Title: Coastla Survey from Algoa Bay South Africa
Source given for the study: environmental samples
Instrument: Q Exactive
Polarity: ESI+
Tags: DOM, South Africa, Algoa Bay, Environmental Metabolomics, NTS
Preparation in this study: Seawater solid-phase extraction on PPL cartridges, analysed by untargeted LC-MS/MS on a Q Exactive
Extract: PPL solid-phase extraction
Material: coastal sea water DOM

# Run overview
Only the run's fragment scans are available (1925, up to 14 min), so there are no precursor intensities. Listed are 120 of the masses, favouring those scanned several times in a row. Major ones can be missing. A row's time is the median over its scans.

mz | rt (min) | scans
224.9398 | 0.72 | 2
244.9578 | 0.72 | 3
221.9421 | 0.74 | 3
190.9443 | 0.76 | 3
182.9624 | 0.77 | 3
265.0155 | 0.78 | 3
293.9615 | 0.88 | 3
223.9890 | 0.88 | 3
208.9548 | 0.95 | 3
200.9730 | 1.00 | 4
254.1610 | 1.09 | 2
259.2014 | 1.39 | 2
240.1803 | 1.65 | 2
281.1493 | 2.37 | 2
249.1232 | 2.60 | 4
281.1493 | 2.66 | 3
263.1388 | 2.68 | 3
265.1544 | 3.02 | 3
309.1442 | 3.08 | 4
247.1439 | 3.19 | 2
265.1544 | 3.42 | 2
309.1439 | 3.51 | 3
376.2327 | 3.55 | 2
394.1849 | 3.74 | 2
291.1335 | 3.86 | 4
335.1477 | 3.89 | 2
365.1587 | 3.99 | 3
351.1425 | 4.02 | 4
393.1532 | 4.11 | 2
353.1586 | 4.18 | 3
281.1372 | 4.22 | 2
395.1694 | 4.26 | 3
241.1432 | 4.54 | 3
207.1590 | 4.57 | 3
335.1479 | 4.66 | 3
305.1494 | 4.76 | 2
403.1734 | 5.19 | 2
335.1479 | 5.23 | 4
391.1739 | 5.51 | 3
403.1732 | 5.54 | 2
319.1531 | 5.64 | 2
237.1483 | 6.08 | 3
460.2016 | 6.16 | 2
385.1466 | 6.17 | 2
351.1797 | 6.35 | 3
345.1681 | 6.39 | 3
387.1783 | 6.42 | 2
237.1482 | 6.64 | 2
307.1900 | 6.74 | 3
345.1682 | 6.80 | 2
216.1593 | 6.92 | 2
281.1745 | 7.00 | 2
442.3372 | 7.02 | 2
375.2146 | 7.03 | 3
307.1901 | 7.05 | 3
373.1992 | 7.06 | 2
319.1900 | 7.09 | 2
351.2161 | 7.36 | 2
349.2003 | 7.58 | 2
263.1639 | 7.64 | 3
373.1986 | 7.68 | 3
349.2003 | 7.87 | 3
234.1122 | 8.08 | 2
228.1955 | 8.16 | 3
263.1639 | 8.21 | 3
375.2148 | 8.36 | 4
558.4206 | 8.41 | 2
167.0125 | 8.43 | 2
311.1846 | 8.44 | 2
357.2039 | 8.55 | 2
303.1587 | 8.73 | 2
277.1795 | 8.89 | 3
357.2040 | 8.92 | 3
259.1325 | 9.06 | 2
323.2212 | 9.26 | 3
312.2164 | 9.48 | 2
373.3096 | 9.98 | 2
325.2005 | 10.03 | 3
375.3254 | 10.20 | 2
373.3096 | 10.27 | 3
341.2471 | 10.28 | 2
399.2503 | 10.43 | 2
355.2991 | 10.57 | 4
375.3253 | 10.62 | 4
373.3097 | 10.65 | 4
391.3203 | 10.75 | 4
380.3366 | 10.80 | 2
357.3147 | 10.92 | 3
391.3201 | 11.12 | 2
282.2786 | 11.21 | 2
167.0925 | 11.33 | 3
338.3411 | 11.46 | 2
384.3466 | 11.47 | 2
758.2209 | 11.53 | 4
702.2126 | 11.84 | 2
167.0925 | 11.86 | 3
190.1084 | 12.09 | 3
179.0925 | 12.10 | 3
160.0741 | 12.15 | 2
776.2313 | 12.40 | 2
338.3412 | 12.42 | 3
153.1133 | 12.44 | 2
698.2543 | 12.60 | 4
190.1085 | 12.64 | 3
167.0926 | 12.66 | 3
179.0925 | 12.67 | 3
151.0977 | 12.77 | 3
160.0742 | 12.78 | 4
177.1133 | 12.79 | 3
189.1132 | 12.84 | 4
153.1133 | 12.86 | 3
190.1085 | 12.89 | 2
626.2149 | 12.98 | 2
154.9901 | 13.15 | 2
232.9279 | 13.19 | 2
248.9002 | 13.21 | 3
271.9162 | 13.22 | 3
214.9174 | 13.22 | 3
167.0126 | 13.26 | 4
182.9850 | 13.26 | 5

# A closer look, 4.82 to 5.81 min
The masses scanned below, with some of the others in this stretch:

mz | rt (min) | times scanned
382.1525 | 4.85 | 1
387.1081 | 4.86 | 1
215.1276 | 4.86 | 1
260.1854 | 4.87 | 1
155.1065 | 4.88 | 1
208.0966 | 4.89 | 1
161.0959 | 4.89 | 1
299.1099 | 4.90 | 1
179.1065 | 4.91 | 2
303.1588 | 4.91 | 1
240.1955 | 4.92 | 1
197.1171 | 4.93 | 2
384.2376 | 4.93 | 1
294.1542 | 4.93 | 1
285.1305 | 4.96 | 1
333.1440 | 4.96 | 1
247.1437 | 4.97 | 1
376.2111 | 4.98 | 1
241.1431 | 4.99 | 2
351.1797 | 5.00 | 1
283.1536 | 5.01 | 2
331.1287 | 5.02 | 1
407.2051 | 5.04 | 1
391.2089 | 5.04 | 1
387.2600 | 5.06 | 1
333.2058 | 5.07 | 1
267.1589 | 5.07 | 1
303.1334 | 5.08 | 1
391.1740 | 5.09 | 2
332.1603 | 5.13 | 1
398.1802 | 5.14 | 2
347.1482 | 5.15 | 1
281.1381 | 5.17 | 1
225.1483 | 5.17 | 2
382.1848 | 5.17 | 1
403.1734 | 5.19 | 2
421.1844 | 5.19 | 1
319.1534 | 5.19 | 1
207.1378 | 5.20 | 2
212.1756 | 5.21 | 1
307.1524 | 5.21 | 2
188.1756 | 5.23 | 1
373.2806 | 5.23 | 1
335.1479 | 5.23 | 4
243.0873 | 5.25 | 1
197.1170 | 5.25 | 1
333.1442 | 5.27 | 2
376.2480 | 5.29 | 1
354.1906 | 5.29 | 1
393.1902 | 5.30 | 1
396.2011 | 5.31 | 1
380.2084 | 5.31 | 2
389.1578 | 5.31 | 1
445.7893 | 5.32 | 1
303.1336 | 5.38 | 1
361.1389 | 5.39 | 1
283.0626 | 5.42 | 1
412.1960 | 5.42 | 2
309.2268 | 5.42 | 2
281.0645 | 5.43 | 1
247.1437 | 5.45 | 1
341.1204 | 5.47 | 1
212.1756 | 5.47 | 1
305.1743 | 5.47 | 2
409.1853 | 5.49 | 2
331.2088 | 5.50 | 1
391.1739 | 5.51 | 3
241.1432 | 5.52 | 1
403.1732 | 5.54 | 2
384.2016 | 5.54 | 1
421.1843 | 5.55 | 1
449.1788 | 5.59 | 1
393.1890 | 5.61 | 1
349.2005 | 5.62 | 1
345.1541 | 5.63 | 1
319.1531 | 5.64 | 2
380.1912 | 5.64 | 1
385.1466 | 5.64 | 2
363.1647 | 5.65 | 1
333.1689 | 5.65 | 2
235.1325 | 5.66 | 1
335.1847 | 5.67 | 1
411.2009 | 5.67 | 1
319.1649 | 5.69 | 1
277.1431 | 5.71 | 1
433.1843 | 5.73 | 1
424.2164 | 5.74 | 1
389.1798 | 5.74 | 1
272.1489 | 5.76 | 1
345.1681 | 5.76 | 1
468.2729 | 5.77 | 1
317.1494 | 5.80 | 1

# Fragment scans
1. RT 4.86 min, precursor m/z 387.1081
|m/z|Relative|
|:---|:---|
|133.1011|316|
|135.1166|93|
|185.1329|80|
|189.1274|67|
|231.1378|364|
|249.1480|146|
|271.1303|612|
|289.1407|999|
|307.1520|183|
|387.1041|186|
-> Ion C15H24NaO8S+, likely [M+Na]+ of C15H24O8S; structure open. (p = 0.94).
Peaks: 135.1166 C10H15+; 185.1329 C14H17+; 189.1274 C13H17O+; 289.1407 C15H22NaO4+ (H2O4S lost); 307.1520 C15H24NaO5+ (SO3 lost)

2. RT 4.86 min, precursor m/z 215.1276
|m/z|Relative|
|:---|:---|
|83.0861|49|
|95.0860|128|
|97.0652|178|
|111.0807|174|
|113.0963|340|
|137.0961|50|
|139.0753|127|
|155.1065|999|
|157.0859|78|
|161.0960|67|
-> The ion is C11H19O4+. (p = 1.00). Likely class: Keto acids and derivatives.
Peaks: 83.0861 C6H11+; 95.0860 C7H11+; 97.0652 C6H9O+; 111.0807 C7H11O+; 113.0963 C7H13O+; 137.0961 C9H13O+ (C2H6O3 lost); 139.0753 C8H11O2+ (C3H8O2 lost); 155.1065 C9H15O2+ (C2H4O2 lost); 157.0859 C8H13O3+ (C3H6O lost); 161.0960 C11H13O+ (3 H2O lost)

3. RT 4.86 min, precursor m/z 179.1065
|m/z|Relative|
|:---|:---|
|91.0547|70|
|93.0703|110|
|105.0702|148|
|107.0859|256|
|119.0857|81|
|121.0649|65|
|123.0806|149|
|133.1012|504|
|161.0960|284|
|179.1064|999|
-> The ion is C11H15O2+. (p = 1.00).
Peaks: 91.0547 C7H7+ (C4H8O2 lost); 93.0703 C7H9+ (C4H6O2 lost); 105.0702 C8H9+ (C3H6O2 lost); 107.0859 C8H11+ (C3H4O2 lost); 119.0857 C9H11+ (C2H4O2 lost); 121.0649 C8H9O+ (C3H6O lost); 123.0806 C8H11O+ (C3H4O lost); 161.0960 C11H13O+ (H2O lost); 179.1064 C11H15O2+ (precursor)

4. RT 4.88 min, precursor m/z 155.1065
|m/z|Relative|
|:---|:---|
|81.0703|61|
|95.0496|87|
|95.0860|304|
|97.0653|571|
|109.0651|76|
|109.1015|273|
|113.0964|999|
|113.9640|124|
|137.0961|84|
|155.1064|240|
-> The ion is C9H15O2+. May be an in-source fragment. (p = 1.00).
Peaks: 81.0703 C6H9+ (C3H6O2 lost); 95.0496 C6H7O+ (C3H8O lost); 95.0860 C7H11+ (C2H4O2 lost); 97.0653 C6H9O+ (C3H6O lost); 109.0651 C7H9O+ (C2H6O lost); 109.1015 C8H13+ (CH2O2 lost); 113.0964 C7H13O+ (C2H2O lost); 137.0961 C9H13O+ (H2O lost); 155.1064 C9H15O2+ (precursor)

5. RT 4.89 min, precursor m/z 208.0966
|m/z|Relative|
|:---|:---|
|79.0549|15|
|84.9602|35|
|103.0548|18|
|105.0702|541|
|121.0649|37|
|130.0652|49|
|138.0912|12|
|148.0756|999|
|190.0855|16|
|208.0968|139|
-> Ion C11H14NO3+, likely [M+H]+ of C11H13NO3; structure open. (p = 0.91).
Peaks: 105.0702 C8H9+; 130.0652 C9H8N+ (C2H6O3 lost); 148.0756 C9H10NO+ (C2H4O2 lost); 208.0968 C11H14NO3+ (precursor)
Possible structures for C11H13NO3 [M+H]+ (probability): methyl 2-oxo-2-(2-phenylethylamino)acetate, COC(=O)C(=O)NCCc1ccccc1 0.22; 3-oxo-3-(2-phenylethylamino)propanoic acid, O=C(O)CC(=O)NCCc1ccccc1 (in silico) 0.14; other 0.64

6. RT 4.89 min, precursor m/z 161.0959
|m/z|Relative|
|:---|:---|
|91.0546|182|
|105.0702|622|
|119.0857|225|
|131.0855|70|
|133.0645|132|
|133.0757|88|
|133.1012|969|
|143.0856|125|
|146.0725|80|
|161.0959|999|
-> The ion is C11H13O+. May be an in-source fragment. (p = 1.00).
Peaks: 91.0546 C7H7+ (C4H6O lost); 105.0702 C8H9+ (C3H4O lost); 119.0857 C9H11+ (C2H2O lost); 131.0855 C10H11+ (CH2O lost); 133.0645 C9H9O+ (C2H4 lost); 143.0856 C11H11+ (H2O lost); 161.0959 C11H13O+ (precursor)

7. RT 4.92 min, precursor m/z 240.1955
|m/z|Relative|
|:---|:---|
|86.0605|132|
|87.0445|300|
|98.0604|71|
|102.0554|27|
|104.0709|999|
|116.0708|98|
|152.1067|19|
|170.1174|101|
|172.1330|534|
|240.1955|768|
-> The ion is C14H26NO2+. (p = 1.00).
Peaks: 86.0605 C4H8NO+; 87.0445 C4H7O2+; 98.0604 C5H8NO+; 104.0709 C4H10NO2+; 116.0708 C5H10NO2+; 170.1174 C9H16NO2+ (C5H10 lost); 172.1330 C9H18NO2+ (C5H8 lost); 240.1955 C14H26NO2+ (precursor)

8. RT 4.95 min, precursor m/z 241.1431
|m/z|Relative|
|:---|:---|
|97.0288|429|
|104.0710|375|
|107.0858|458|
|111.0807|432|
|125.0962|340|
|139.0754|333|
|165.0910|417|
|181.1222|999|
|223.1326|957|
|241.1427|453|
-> Ion C13H21O4+, likely [M+H]+ of C13H20O4; structure open. (p = 0.93).
Peaks: 97.0288 C5H5O2+; 107.0858 C8H11+; 111.0807 C7H11O+; 125.0962 C8H13O+; 139.0754 C8H11O2+; 165.0910 C10H13O2+ (C3H8O2 lost); 181.1222 C11H17O2+ (C2H4O2 lost); 223.1326 C13H19O3+ (H2O lost); 241.1427 C13H21O4+ (precursor)

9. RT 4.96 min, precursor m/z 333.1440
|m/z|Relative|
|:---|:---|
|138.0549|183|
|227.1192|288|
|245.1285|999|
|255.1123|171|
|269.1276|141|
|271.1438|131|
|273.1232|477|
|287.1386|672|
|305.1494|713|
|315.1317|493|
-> Ion C17H21N2O5+, likely [M+H]+ of C17H20N2O5; structure open. (p = 0.81).
Peaks: 138.0549 C7H8NO2+; 227.1192 C14H15N2O+; 245.1285 C14H17N2O2+ (C3H4O3 lost); 255.1123 C15H15N2O2+ (C2H6O3 lost); 271.1438 C16H19N2O2+ (CH2O3 lost); 273.1232 C15H17N2O3+ (C2H4O2 lost); 287.1386 C16H19N2O3+ (CH2O2 lost); 305.1494 C16H21N2O4+ (CO lost)

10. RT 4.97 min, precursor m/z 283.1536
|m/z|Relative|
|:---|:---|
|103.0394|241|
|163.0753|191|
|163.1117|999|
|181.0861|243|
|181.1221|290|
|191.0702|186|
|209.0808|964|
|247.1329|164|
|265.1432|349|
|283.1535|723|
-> Ion C15H23O5+, likely [M+H]+ of C15H22O5; structure open. (p = 0.94).
Peaks: 103.0394 C4H7O3+; 163.0753 C10H11O2+; 163.1117 C11H15O+; 181.0861 C10H13O3+; 181.1221 C11H17O2+; 209.0808 C11H13O4+ (C4H10O lost); 247.1329 C15H19O3+ (2 H2O lost); 265.1432 C15H21O4+ (H2O lost); 283.1535 C15H23O5+ (precursor)
Possible structures for C15H22O5 [M+H]+ (probability): artemisinin, CC1CCC2C(C)C(=O)OC3OC4(C)CCC1C32OO4 0.25; CC1CCC2C(C)C(=O)OC23C2OOC(C)(CCC13)O2 0.09; CC1CCC23OOC(C)(O2)C2OC3(C1)C(C)C(=O)C2C 0.06; Pleurospiroketal E, CC1=C2CCC(C)(O)C(O)C2OC12OC(C)(C)CC2=O 0.06; other 0.54

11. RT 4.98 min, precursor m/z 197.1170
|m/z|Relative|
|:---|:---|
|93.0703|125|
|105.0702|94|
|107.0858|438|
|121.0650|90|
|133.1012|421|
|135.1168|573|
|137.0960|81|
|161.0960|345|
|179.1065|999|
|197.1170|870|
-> Putatively Loliolide (C11H16O3, [M+H]+): CC1(C)CC(O)CC2(C)OC(=O)C=C12.
Peaks: 93.0703 C7H9+; 105.0702 C8H9+ (C3H8O3 lost); 107.0858 C8H11+ (C3H6O3 lost); 121.0650 C8H9O+ (C3H8O2 lost); 135.1168 C10H15+ (CH2O3 lost); 137.0960 C9H13O+ (C2H4O2 lost); 161.0960 C11H13O+ (2 H2O lost); 179.1065 C11H15O2+ (H2O lost); 197.1170 C11H17O3+ (precursor)

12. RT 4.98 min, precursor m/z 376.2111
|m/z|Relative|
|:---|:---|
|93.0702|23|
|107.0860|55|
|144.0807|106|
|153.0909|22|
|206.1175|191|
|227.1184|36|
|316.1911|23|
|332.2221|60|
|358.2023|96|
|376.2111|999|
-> The ion is C21H30NO5+. (p = 1.00).
Peaks: 93.0702 C7H9+; 107.0860 C8H11+; 144.0807 C10H10N+; 153.0909 C9H13O2+; 206.1175 C12H16NO2+; 316.1911 C19H26NO3+ (C2H4O2 lost); 332.2221 C20H30NO3+ (CO2 lost); 358.2023 C21H28NO4+ (H2O lost); 376.2111 C21H30NO5+ (precursor)

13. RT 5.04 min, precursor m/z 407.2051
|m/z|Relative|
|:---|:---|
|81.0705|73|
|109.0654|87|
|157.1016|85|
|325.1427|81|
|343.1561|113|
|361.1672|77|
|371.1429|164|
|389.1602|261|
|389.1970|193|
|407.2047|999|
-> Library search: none. No confident formula. Low-mass fragments fit 157.1016 C12H13+, 109.0654 C7H9O+, 81.0705 C6H9+.

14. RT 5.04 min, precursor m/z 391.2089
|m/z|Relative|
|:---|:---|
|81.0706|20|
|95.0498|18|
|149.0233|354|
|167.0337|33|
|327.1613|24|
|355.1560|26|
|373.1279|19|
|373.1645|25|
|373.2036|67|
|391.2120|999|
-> Ion formula probably C20H32NaO6+. (p = 0.87).
Peaks: 81.0706 C6H9+; 95.0498 C6H7O+; 149.0233 C8H5O3+; 167.0337 C8H7O4+; 391.2120 C20H32NaO6+ (precursor)

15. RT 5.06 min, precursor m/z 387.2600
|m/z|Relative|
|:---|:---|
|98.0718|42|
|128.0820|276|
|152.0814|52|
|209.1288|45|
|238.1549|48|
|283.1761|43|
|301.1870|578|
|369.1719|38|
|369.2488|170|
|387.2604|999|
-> Ion C18H35N4O5+, likely [M+H]+ of C18H34N4O5; structure open. (p = 0.92).
Peaks: 98.0718 C4H8N3+; 128.0820 C5H10N3O+; 152.0814 C7H10N3O+; 209.1288 C11H17N2O2+; 238.1549 C12H20N3O2+; 283.1761 C13H23N4O3+; 301.1870 C13H25N4O4+ (C5H10O lost); 387.2604 C18H35N4O5+ (precursor)

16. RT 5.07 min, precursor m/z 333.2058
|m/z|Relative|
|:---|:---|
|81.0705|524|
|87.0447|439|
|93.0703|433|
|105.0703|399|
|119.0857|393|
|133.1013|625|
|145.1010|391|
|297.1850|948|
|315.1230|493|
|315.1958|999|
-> The ion is C20H29O4+. (p = 0.99).
Peaks: 81.0705 C6H9+; 87.0447 C4H7O2+; 93.0703 C7H9+; 105.0703 C8H9+; 119.0857 C9H11+; 297.1850 C20H25O2+ (2 H2O lost); 315.1958 C20H27O3+ (H2O lost)

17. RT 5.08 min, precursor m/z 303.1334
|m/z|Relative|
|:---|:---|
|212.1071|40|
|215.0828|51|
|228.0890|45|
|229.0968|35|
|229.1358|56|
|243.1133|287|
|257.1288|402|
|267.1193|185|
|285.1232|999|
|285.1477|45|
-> The ion is C16H19N2O4+. (p = 1.00).
Peaks: 212.1071 C14H14NO+ (C2H5NO3 lost); 215.0828 C12H11N2O2+ (C4H8O2 lost); 243.1133 C14H15N2O2+ (C2H4O2 lost); 257.1288 C15H17N2O2+ (CH2O2 lost); 285.1232 C16H17N2O3+ (H2O lost)

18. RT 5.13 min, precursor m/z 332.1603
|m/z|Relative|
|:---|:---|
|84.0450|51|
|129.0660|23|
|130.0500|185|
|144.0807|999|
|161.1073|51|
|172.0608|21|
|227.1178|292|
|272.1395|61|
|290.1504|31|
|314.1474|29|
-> Ion C17H22N3O4+, likely [M+H]+ of C17H21N3O4; structure open. (p = 1.00). Likely class: Carboxylic acids and derivatives.
Peaks: 84.0450 C4H6NO+; 130.0500 C5H8NO3+; 144.0807 C10H10N+; 161.1073 C10H13N2+; 227.1178 C14H15N2O+; 272.1395 C15H18N3O2+ (C2H4O2 lost)
Possible structures for C17H21N3O4 [M+H]+ (probability): CC(=O)NC(CCC(=O)NCCc1c[nH]c2ccccc12)C(=O)O (in silico) 0.20; other 0.80

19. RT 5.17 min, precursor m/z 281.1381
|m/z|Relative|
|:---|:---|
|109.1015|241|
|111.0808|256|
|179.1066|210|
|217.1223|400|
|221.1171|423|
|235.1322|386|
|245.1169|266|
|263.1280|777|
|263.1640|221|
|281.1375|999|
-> The ion is C15H21O5+. (p = 0.99).
Peaks: 109.1015 C8H13+; 111.0808 C7H11O+; 179.1066 C11H15O2+; 217.1223 C14H17O2+ (CH2O2 + H2O lost); 221.1171 C13H17O3+ (C2H4O2 lost); 245.1169 C15H17O3+ (2 H2O lost); 263.1280 C15H19O4+ (H2O lost); 281.1375 C15H21O5+ (precursor)

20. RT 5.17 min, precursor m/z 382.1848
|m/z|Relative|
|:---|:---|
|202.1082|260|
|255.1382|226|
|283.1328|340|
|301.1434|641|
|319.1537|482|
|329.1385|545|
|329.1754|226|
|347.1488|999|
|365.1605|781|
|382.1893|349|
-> The ion is C19H28NO7+. (p = 1.00).
Peaks: 202.1082 C9H16NO4+; 255.1382 C17H19O2+; 283.1328 C18H19O3+; 301.1434 C18H21O4+; 319.1537 C18H23O5+ (CH5NO2 lost); 329.1385 C19H21O5+ (2 H2O + NH3 lost); 347.1488 C19H23O6+ (H2O + NH3 lost); 365.1605 C19H25O7+ (NH3 lost); 382.1893 C19H28NO7+ (precursor)

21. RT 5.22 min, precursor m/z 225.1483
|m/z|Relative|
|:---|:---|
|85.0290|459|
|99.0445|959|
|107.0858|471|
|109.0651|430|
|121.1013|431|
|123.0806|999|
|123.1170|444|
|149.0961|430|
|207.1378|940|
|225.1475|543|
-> Ion C13H21O3+, likely [M+H]+ of C13H20O3; structure open. (p = 0.82).
Peaks: 85.0290 C4H5O2+; 99.0445 C5H7O2+; 107.0858 C8H11+; 109.0651 C7H9O+; 123.0806 C8H11O+; 123.1170 C9H15+; 149.0961 C10H13O+ (C3H8O2 lost); 207.1378 C13H19O2+ (H2O lost); 225.1475 C13H21O3+ (precursor)

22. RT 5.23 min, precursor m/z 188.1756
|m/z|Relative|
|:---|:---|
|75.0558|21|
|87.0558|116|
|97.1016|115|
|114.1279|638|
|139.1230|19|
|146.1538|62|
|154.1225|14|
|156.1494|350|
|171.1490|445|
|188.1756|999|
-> Ion C9H22N3O+, likely [M+H]+ of C9H21N3O; structure open. (p = 0.99).
Peaks: 87.0558 C3H7N2O+; 97.1016 C7H13+ (C2H9N3O lost); 114.1279 C7H16N+ (C2H6N2O lost); 146.1538 C8H20NO+ (CH2N2 lost); 156.1494 C8H18N3+ (CH4O lost); 171.1490 C9H19N2O+ (NH3 lost); 188.1756 C9H22N3O+ (precursor)

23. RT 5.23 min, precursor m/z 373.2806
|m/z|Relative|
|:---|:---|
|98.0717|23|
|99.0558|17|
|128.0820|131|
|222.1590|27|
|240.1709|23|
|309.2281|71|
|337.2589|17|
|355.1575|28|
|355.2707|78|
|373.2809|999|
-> Ion formula probably C18H37N4O4+. (p = 0.73).
Peaks: 98.0717 C4H8N3+; 99.0558 C4H7N2O+; 128.0820 C5H10N3O+; 240.1709 C12H22N3O2+; 309.2281 C16H29N4O2+; 355.2707 C18H35N4O3+ (H2O lost); 373.2809 C18H37N4O4+ (precursor)

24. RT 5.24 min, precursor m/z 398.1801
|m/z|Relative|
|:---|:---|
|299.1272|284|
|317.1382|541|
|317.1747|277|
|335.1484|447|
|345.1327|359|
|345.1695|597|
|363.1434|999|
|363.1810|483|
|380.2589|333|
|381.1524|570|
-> The ion is C19H28NO8+. (p = 0.98).
Peaks: 299.1272 C18H19O4+; 317.1382 C18H21O5+; 335.1484 C18H23O6+ (CH5NO2 lost); 345.1327 C19H21O6+ (2 H2O + NH3 lost); 363.1434 C19H23O7+ (H2O + NH3 lost)

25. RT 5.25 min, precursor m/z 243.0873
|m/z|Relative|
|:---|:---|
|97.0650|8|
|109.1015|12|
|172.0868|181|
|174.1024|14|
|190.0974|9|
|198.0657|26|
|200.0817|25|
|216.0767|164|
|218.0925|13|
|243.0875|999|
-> Neutral formula C12H10N4O2 ([M+H]+); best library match lumichrome, SMILES c1(O)nc(O)c2nc3cc(C)c(C)cc3nc2n1.
Peaks: 172.0868 C10H10N3+ (C2HNO2 lost); 198.0657 C11H8N3O+ (CH3NO lost); 200.0817 C11H10N3O+ (HNCO lost); 216.0767 C11H10N3O2+ (HCN lost); 243.0875 C12H11N4O2+ (precursor)

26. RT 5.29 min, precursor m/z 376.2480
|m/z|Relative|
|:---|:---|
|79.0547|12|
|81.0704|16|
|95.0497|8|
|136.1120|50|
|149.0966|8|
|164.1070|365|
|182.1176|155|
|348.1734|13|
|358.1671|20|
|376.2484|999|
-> The ion is C22H34NO4+. (p = 0.99).
Peaks: 81.0704 C6H9+; 136.1120 C9H14N+; 164.1070 C10H14NO+; 182.1176 C10H16NO2+; 376.2484 C22H34NO4+ (precursor)

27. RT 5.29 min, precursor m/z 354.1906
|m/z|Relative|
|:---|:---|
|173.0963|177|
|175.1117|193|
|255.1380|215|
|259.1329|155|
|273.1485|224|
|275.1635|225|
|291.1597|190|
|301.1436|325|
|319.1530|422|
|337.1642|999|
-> Ion C18H28NO6+, likely [M+NH4]+ of C18H24O6; structure open. (p = 0.99).
Peaks: 173.0963 C12H13O+; 175.1117 C12H15O+; 255.1380 C17H19O2+; 259.1329 C16H19O3+; 273.1485 C17H21O3+; 291.1597 C17H23O4+ (CH5NO2 lost); 301.1436 C18H21O4+ (2 H2O + NH3 lost); 337.1642 C18H25O6+ (NH3 lost)

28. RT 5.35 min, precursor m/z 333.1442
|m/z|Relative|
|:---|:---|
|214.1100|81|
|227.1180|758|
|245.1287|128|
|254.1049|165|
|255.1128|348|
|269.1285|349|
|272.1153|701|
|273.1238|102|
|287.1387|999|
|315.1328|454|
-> The ion is C17H21N2O5+. (p = 0.99).
Peaks: 227.1180 C14H15N2O+; 245.1287 C14H17N2O2+ (C3H4O3 lost); 254.1049 C15H14N2O2+•; 255.1128 C15H15N2O2+ (C2H6O3 lost); 269.1285 C16H17N2O2+ (CH2O2 + H2O lost); 272.1153 C15H16N2O3+•; 273.1238 C15H17N2O3+ (C2H4O2 lost); 287.1387 C16H19N2O3+ (CH2O2 lost)

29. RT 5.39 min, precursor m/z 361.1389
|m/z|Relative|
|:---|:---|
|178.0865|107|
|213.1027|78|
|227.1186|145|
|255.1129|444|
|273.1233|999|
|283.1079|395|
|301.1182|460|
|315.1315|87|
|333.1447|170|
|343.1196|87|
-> Ion C18H21N2O6+, likely [M+H]+ of C18H20N2O6; structure open. (p = 0.94).
Peaks: 178.0865 C10H12NO2+; 213.1027 C13H13N2O+; 227.1186 C14H15N2O+; 255.1129 C15H15N2O2+; 273.1233 C15H17N2O3+ (C3H4O3 lost); 283.1079 C16H15N2O3+ (C2H6O3 lost); 301.1182 C16H17N2O4+ (C2H4O2 lost); 333.1447 C17H21N2O5+ (CO lost)
Possible structures for C18H20N2O6 [M+H]+ (probability): CC1=C(CCC(=O)O)C(=Cc2[nH]c(C=O)c(C)c2CCC(=O)O)NC1=O (in silico) 0.09; Cc1c(-c2[nH]c(C=O)c(CCC(=O)O)c2C)[nH]c(C=O)c1CCC(=O)O (in silico) 0.03; Cc1c(C=O)[nH]c(-c2[nH]c(C=O)c(C)c2CCC(=O)O)c1CCC(=O)O (in silico) 0.03; other 0.85

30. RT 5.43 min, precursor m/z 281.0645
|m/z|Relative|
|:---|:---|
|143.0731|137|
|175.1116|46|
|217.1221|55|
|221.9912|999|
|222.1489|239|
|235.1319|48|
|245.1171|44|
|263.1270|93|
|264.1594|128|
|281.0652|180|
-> The ion is C13H18BrN2+. (p = 0.93).
Peaks: 143.0731 C10H9N+•; 221.9912 C10H9BrN+ (C3H9N lost); 281.0652 C13H18BrN2+ (precursor)

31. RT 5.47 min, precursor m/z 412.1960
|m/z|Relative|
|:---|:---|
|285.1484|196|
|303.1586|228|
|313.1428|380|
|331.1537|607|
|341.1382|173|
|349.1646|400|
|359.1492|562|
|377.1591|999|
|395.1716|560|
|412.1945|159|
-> Ion C20H30NO8+, likely [M+NH4]+ of C20H26O8; structure open. (p = 0.95).
Peaks: 285.1484 C18H21O3+; 303.1586 C18H23O4+; 331.1537 C19H23O5+; 341.1382 C20H21O5+; 349.1646 C19H25O6+ (CH5NO2 lost); 359.1492 C20H23O6+ (2 H2O + NH3 lost); 377.1591 C20H25O7+ (H2O + NH3 lost); 395.1716 C20H27O8+ (NH3 lost); 412.1945 C20H30NO8+ (precursor)

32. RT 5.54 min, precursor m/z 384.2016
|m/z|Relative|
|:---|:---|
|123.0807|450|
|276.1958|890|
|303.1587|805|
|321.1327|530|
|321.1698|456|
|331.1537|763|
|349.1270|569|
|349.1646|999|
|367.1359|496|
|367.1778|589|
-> The ion is C19H30NO7+. (p = 1.00).
Peaks: 123.0807 C8H11O+; 276.1958 C17H26NO2+; 303.1587 C18H23O4+; 321.1327 C17H21O6+; 321.1698 C18H25O5+ (CH5NO2 lost); 331.1537 C19H23O5+ (2 H2O + NH3 lost); 349.1646 C19H25O6+ (H2O + NH3 lost)

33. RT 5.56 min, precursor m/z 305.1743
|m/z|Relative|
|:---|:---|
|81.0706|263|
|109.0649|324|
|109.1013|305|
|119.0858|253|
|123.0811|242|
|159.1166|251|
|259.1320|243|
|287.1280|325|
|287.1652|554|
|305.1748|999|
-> The ion is C18H25O4+. (p = 0.99).
Peaks: 81.0706 C6H9+; 109.0649 C7H9O+; 109.1013 C8H13+; 119.0858 C9H11+; 123.0811 C8H11O+; 287.1652 C18H23O3+ (H2O lost); 305.1748 C18H25O4+ (precursor)

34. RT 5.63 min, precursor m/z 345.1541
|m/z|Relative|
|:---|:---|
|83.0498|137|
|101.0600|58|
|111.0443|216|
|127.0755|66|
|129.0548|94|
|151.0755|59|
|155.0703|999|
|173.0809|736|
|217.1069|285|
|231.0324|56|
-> The ion is C16H25O8+. (p = 0.99).
Peaks: 83.0498 C5H7O+; 101.0600 C5H9O2+; 111.0443 C6H7O2+; 127.0755 C7H11O2+; 129.0548 C6H9O3+; 151.0755 C9H11O2+; 155.0703 C8H11O3+; 173.0809 C8H13O4+; 217.1069 C10H17O5+

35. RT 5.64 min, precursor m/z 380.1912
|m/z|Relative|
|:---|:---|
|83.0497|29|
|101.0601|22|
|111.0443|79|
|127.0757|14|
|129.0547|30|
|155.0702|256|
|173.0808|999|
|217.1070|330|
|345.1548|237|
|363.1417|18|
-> [M+NH4]+ of C16H26O9, probably O=C(O)CCCCC(=O)OCCOCCOC(=O)CCCCC(=O)O. (p = 0.79). Likely class: Carboxylic acids and derivatives.
Peaks: 111.0443 C6H7O2+; 155.0702 C8H11O3+; 173.0808 C8H13O4+; 217.1070 C10H17O5+; 345.1548 C16H25O8+ (H2O + NH3 lost)
Possible structures for C16H26O9 [M+NH4]+ (probability): O=C(O)CCCCC(=O)OCCOCCOC(=O)CCCCC(=O)O 0.79; other 0.21

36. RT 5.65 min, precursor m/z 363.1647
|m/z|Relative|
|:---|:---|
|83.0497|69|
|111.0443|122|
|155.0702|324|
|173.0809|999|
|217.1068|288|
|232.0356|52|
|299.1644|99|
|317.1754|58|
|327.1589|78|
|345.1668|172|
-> Comes out with scan 35, and together they fit one molecule, C16H26O9, as [M+NH4]+ there and [M+H]+ here. That would make the ion C16H27O9+.
Peaks: 83.0497 C5H7O+; 111.0443 C6H7O2+; 155.0702 C8H11O3+; 173.0809 C8H13O4+; 217.1068 C10H17O5+

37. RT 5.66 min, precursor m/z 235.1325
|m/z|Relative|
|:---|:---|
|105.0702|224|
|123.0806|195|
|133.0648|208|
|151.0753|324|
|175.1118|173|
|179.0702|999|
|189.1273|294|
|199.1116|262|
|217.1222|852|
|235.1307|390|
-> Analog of Alloalantolactone (C=C1C(=O)OC2CC3(C)CCCC(C)=C3CC12); mass difference +1.9793, +O -CH2. Formula C14H18O3, [M+H]+. The scaffold is a hypothesis.
Peaks: 105.0702 C8H9+; 123.0806 C8H11O+; 133.0648 C9H9O+; 151.0753 C9H11O2+ (C5H8O lost); 179.0702 C10H11O3+ (C4H8 lost); 189.1273 C13H17O+ (CH2O2 lost); 199.1116 C14H15O+ (2 H2O lost); 217.1222 C14H17O2+ (H2O lost); 235.1307 C14H19O3+ (precursor)

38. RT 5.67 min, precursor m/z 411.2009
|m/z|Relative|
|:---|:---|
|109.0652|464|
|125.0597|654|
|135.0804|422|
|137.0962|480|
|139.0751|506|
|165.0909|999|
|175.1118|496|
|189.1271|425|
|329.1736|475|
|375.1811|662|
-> Ion C21H31O8+, likely [M+H]+ of C21H30O8; structure open. (p = 0.80).
Peaks: 109.0652 C7H9O+; 125.0597 C7H9O2+; 137.0962 C9H13O+; 139.0751 C8H11O2+; 165.0909 C10H13O2+; 175.1118 C12H15O+; 189.1271 C13H17O+; 375.1811 C21H27O6+ (2 H2O lost)

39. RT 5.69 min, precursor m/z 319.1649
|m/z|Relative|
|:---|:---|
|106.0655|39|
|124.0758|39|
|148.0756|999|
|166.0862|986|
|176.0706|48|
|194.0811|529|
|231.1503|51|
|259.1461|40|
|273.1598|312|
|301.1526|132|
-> Ion C17H23N2O4+, likely [M+H]+ of C17H22N2O4; structure open. (p = 0.93).
Peaks: 148.0756 C9H10NO+; 166.0862 C9H12NO2+; 176.0706 C10H10NO2+; 194.0811 C10H12NO3+; 231.1503 C14H19N2O+ (C3H4O3 lost); 273.1598 C16H21N2O2+ (CH2O2 lost)

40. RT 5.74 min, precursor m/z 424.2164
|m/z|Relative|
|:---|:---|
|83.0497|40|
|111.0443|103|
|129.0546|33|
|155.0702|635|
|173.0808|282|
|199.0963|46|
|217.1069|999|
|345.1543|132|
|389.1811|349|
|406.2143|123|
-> Ion C18H34NO10+, likely [M+NH4]+ of C18H30O10; structure open. (p = 0.96).
Peaks: 83.0497 C5H7O+; 111.0443 C6H7O2+; 155.0702 C8H11O3+; 173.0808 C8H13O4+; 199.0963 C10H15O4+; 217.1069 C10H17O5+; 345.1543 C16H25O8+; 389.1811 C18H29O9+ (H2O + NH3 lost)
Possible structures for C18H30O10 [M+NH4]+ (probability): O=C(O)CCCCC(=O)OCCOCCOCCOC(=O)CCCCC(=O)O 0.30; O=C(CCCCC(=O)OCCOC(=O)CCCCC(=O)OCCO)OCCO 0.05; O=C(O)CCCCC(=O)OCCOCCOC(=O)CCCCC(=O)OCCO (in silico) 0.03; other 0.62

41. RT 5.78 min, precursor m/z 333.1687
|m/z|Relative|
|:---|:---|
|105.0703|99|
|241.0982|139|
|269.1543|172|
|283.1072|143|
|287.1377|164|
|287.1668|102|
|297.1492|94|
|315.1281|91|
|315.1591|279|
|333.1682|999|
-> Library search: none. No confident formula. Precursor loses H2O to 315.1591, 2 H2O to 297.1492, CH2O2 + H2O to 269.1543. Low-mass fragments fit 105.0703 C8H9+.

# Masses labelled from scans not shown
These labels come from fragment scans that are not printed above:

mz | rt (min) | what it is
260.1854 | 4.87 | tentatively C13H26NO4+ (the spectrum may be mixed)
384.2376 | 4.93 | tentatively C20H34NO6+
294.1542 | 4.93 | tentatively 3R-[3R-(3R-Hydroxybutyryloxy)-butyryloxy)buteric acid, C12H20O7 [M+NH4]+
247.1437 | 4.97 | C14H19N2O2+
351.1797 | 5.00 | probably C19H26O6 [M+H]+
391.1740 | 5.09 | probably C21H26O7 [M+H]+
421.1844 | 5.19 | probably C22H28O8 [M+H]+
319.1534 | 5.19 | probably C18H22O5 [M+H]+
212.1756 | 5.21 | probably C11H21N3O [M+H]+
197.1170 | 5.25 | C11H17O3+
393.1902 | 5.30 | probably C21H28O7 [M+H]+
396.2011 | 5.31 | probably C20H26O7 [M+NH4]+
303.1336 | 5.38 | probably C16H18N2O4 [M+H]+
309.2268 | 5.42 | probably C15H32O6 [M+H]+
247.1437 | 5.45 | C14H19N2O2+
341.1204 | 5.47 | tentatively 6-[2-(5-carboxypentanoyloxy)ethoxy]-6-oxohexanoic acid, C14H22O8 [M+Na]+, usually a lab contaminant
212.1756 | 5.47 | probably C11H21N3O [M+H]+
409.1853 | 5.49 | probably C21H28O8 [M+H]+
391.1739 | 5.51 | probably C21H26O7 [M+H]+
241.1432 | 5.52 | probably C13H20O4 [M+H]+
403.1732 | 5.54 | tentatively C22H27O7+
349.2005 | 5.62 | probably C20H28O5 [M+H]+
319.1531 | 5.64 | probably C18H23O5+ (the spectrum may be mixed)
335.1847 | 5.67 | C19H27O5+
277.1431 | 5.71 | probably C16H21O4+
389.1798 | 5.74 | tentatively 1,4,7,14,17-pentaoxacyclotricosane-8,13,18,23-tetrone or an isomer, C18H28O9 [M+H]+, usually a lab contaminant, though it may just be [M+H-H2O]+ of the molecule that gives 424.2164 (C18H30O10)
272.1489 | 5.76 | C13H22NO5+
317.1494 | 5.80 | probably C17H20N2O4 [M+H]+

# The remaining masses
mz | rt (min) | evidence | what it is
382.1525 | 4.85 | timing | probably [M+NH4]+ of the molecule that gives 387.1081 (C15H24O8S)
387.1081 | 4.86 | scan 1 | probably C15H24O8S [M+Na]+
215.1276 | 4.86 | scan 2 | C11H19O4+
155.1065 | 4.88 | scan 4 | C9H15O2+
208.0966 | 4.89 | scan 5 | probably C11H13NO3 [M+H]+
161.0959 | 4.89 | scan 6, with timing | probably [M+H-2H2O]+ of the molecule that gives 197.1171 (putatively Loliolide)
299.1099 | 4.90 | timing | probably [M+Na]+ of the molecule that gives 294.1542 (C12H20O7)
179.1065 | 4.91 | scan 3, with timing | probably [M+H-H2O]+ of the molecule that gives 197.1171 (putatively Loliolide)
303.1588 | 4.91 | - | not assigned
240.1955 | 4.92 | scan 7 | C14H26NO2+
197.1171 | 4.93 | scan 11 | putatively Loliolide, C11H16O3 [M+H]+
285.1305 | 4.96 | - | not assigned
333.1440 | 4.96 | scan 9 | probably C17H20N2O5 [M+H]+
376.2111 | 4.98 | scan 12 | C21H30NO5+
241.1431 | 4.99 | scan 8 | probably C13H20O4 [M+H]+
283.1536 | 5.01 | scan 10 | probably C15H22O5 [M+H]+
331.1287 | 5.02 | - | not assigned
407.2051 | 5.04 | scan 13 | not assigned
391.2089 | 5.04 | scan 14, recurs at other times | tentatively C20H32NaO6+ (perhaps background, or a peak's tail)
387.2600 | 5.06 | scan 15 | probably C18H34N4O5 [M+H]+
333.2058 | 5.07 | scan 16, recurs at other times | C20H29O4+ (perhaps background, or a peak's tail)
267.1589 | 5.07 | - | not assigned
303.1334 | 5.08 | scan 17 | C16H19N2O4+
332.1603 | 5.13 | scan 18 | probably C17H21N3O4 [M+H]+
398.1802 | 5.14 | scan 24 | C19H28NO8+
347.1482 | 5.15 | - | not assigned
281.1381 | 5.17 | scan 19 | C15H21O5+
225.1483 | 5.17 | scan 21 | probably C13H20O3 [M+H]+
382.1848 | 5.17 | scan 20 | C19H28NO7+
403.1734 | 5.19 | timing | probably [M+H-H2O]+ of the molecule that gives 421.1844 (C22H28O8)
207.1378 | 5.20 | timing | probably [M+H-H2O]+ of the molecule that gives 225.1483 (C13H20O3)
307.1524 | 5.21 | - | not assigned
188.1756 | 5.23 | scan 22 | probably C9H21N3O [M+H]+
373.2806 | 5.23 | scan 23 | tentatively C18H37N4O4+
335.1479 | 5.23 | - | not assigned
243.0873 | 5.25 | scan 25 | putatively lumichrome, C12H10N4O2 [M+H]+
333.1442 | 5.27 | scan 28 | C17H21N2O5+
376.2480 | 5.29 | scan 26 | C22H34NO4+
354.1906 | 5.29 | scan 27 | probably C18H24O6 [M+NH4]+
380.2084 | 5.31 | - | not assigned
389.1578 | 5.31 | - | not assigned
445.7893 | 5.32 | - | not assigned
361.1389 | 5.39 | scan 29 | probably C18H20N2O6 [M+H]+
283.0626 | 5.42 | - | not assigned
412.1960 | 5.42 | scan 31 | probably C20H26O8 [M+NH4]+
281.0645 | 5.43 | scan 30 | C13H18BrN2+
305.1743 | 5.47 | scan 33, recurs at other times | C18H25O4+ (perhaps background, or a peak's tail)
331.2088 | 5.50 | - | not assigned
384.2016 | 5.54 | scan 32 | C19H30NO7+
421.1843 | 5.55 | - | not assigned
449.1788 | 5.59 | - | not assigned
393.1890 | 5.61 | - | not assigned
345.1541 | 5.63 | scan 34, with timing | probably [M+H-H2O]+ of the molecule that gives 380.1912 (likely O=C(O)CCCCC(=O)OCCOCCOC(=O)CCCCC(=O)O), usually a lab contaminant
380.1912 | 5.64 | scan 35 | likely O=C(O)CCCCC(=O)OCCOCCOC(=O)CCCCC(=O)O, C16H26O9 [M+NH4]+, usually a lab contaminant
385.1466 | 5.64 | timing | probably [M+Na]+ of the molecule that gives 380.1912 (likely O=C(O)CCCCC(=O)OCCOCCOC(=O)CCCCC(=O)O), usually a lab contaminant
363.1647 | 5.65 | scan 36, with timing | probably [M+H]+ of the molecule that gives 380.1912 (likely O=C(O)CCCCC(=O)OCCOCCOC(=O)CCCCC(=O)O), usually a lab contaminant
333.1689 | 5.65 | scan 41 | not assigned
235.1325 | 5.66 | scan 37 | probably C14H18O3 [M+H]+
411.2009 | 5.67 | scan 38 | probably C21H30O8 [M+H]+
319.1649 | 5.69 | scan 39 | probably C17H22N2O4 [M+H]+
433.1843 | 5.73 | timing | probably [M+Na]+ of the molecule that gives 411.2009 (C21H30O8)
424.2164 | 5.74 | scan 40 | probably C18H30O10 [M+NH4]+
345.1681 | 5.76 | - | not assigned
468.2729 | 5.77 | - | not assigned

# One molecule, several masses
- At 4.86 min, 2 masses probably come from one molecule, C15H24O8S: 387.1081 [M+Na]+ and 382.1525 [M+NH4]+.
- At 4.93 min, 3 masses probably come from one molecule, putatively Loliolide (C11H16O3): 197.1171 [M+H]+, 179.1065 [M+H-H2O]+ and 161.0959 [M+H-2H2O]+.
- At 4.93 min, 2 masses probably come from one molecule, tentatively 3R-[3R-(3R-Hydroxybutyryloxy)-butyryloxy)buteric acid (C12H20O7): 294.1542 [M+NH4]+ and 299.1099 [M+Na]+.
- At 5.17 min, 2 masses probably come from one molecule, C13H20O3: 225.1483 [M+H]+ and 207.1378 [M+H-H2O]+.
- At 5.19 min, 2 masses probably come from one molecule, C22H28O8: 421.1844 [M+H]+ and 403.1734 [M+H-H2O]+.
- At 5.64 min, 4 masses probably come from one molecule, likely O=C(O)CCCCC(=O)OCCOCCOC(=O)CCCCC(=O)O (C16H26O9), usually a lab contaminant: 380.1912 [M+NH4]+, 363.1647 [M+H]+, 385.1466 [M+Na]+ and 345.1541 [M+H-H2O]+.
- At 5.67 min, 2 masses probably come from one molecule, C21H30O8: 411.2009 [M+H]+ and 433.1843 [M+Na]+.